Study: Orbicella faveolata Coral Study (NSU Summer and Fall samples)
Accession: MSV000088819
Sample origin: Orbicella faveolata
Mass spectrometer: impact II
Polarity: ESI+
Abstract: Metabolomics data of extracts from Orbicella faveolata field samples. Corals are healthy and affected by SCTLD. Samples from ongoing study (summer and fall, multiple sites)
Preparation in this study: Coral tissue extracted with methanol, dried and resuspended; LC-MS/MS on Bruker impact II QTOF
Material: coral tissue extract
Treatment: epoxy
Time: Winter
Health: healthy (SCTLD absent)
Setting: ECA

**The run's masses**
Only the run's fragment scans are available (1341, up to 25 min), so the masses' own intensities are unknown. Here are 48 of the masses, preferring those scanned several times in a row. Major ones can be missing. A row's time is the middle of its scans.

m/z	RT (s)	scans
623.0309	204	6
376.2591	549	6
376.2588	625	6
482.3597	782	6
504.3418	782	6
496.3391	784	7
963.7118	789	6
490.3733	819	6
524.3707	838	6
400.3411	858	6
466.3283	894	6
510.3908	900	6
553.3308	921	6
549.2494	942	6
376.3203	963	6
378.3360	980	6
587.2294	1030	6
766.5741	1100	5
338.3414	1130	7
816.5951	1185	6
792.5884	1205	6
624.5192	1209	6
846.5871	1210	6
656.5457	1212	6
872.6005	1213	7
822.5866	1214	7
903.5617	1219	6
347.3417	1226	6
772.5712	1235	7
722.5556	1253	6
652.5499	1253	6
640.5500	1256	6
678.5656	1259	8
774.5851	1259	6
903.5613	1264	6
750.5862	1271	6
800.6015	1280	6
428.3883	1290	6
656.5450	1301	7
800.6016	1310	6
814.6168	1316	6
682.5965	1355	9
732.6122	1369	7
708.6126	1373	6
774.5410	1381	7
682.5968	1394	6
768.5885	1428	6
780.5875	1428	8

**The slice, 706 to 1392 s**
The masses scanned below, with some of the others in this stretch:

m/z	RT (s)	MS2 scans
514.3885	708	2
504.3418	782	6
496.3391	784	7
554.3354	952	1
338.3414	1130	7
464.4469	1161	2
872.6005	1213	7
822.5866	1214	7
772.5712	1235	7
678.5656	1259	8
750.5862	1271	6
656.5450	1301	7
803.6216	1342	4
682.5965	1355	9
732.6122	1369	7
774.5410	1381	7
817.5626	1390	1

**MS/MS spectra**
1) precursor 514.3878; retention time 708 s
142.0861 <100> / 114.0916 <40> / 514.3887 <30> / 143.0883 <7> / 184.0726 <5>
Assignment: Best ion formula, uncertain: C32H52NO4+. Confidence 0.52.
Peak assignments:
114.0916 C6H12NO+
142.0861 C7H12NO2+
514.3887 precursor

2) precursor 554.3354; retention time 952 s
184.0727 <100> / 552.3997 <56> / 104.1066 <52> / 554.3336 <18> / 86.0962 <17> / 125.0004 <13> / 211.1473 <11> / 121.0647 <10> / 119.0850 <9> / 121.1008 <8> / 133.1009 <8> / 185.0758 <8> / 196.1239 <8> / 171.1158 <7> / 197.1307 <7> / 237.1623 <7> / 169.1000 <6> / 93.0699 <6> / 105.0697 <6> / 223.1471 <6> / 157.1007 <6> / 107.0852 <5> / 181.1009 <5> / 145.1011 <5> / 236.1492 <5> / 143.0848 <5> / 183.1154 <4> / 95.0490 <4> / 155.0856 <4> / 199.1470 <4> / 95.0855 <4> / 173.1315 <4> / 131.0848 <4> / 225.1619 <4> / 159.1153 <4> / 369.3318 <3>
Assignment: Small ions: 171.1158 C13H15+, 169.1000 C13H13+, 157.1007 C12H13+, 145.1011 C11H13+, 133.1009 C10H13+, 121.1008 C9H13+, 121.0647 C8H9O+, 119.0850 C9H11+, 107.0852 C8H11+, 105.0697 C8H9+, 104.1066 C5H14NO+, 93.0699 C7H9+, 86.0962 C5H12N+. Formula: undetermined. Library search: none.

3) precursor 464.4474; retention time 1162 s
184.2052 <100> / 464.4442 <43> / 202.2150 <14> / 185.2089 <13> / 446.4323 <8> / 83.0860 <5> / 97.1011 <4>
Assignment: Best ion formula, uncertain: C30H58NO2+. Confidence 0.53.
Peak assignments:
83.0860 C6H11+
97.1011 C7H13+
184.2052 C12H26N+
464.4442 precursor
Candidates for C30H57NO2 [M+H]+, with the chance of each:
0.10 CCCCCC=CCC=CCCCCCCCC(=O)OCCCCCCCCCCCCN (in silico)
0.90 not listed

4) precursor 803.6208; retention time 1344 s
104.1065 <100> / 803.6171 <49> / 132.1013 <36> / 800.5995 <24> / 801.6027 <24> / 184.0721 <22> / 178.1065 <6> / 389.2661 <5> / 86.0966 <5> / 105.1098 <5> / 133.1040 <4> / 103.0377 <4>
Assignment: Best ion formula, uncertain: C48H84NO8+.

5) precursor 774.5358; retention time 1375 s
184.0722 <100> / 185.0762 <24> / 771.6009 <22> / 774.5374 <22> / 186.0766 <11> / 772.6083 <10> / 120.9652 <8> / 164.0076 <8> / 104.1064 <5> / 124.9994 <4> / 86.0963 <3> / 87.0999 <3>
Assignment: Best ion formula, uncertain: C43H78NNaO7P+. This ion alone may not settle the call. Confidence 0.71.
Peak assignments:
104.1064 C5H14NO+
164.0076 C2H8NNaO4P+
774.5374 precursor

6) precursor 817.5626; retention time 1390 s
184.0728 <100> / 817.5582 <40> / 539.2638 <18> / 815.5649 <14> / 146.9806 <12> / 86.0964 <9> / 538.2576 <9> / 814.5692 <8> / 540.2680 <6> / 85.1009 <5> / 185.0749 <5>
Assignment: Small ions: 86.0964 C5H12N+, 85.1009 C6H13+. Formula: undetermined. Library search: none.

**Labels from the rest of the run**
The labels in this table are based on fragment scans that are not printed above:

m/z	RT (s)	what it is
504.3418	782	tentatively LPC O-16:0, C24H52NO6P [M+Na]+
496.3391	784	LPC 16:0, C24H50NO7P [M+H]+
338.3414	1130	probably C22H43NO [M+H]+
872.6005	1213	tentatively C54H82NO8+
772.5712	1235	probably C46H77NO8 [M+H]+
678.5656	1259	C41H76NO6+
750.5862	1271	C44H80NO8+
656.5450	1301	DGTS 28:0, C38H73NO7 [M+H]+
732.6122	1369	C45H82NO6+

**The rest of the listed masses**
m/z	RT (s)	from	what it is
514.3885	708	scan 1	tentatively C32H52NO4+
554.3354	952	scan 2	unknown
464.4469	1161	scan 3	tentatively C30H58NO2+
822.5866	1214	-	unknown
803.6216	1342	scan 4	perhaps an isotope peak of C48H84NO8+
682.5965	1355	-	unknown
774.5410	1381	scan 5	tentatively C43H78NNaO7P+
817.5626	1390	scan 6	unknown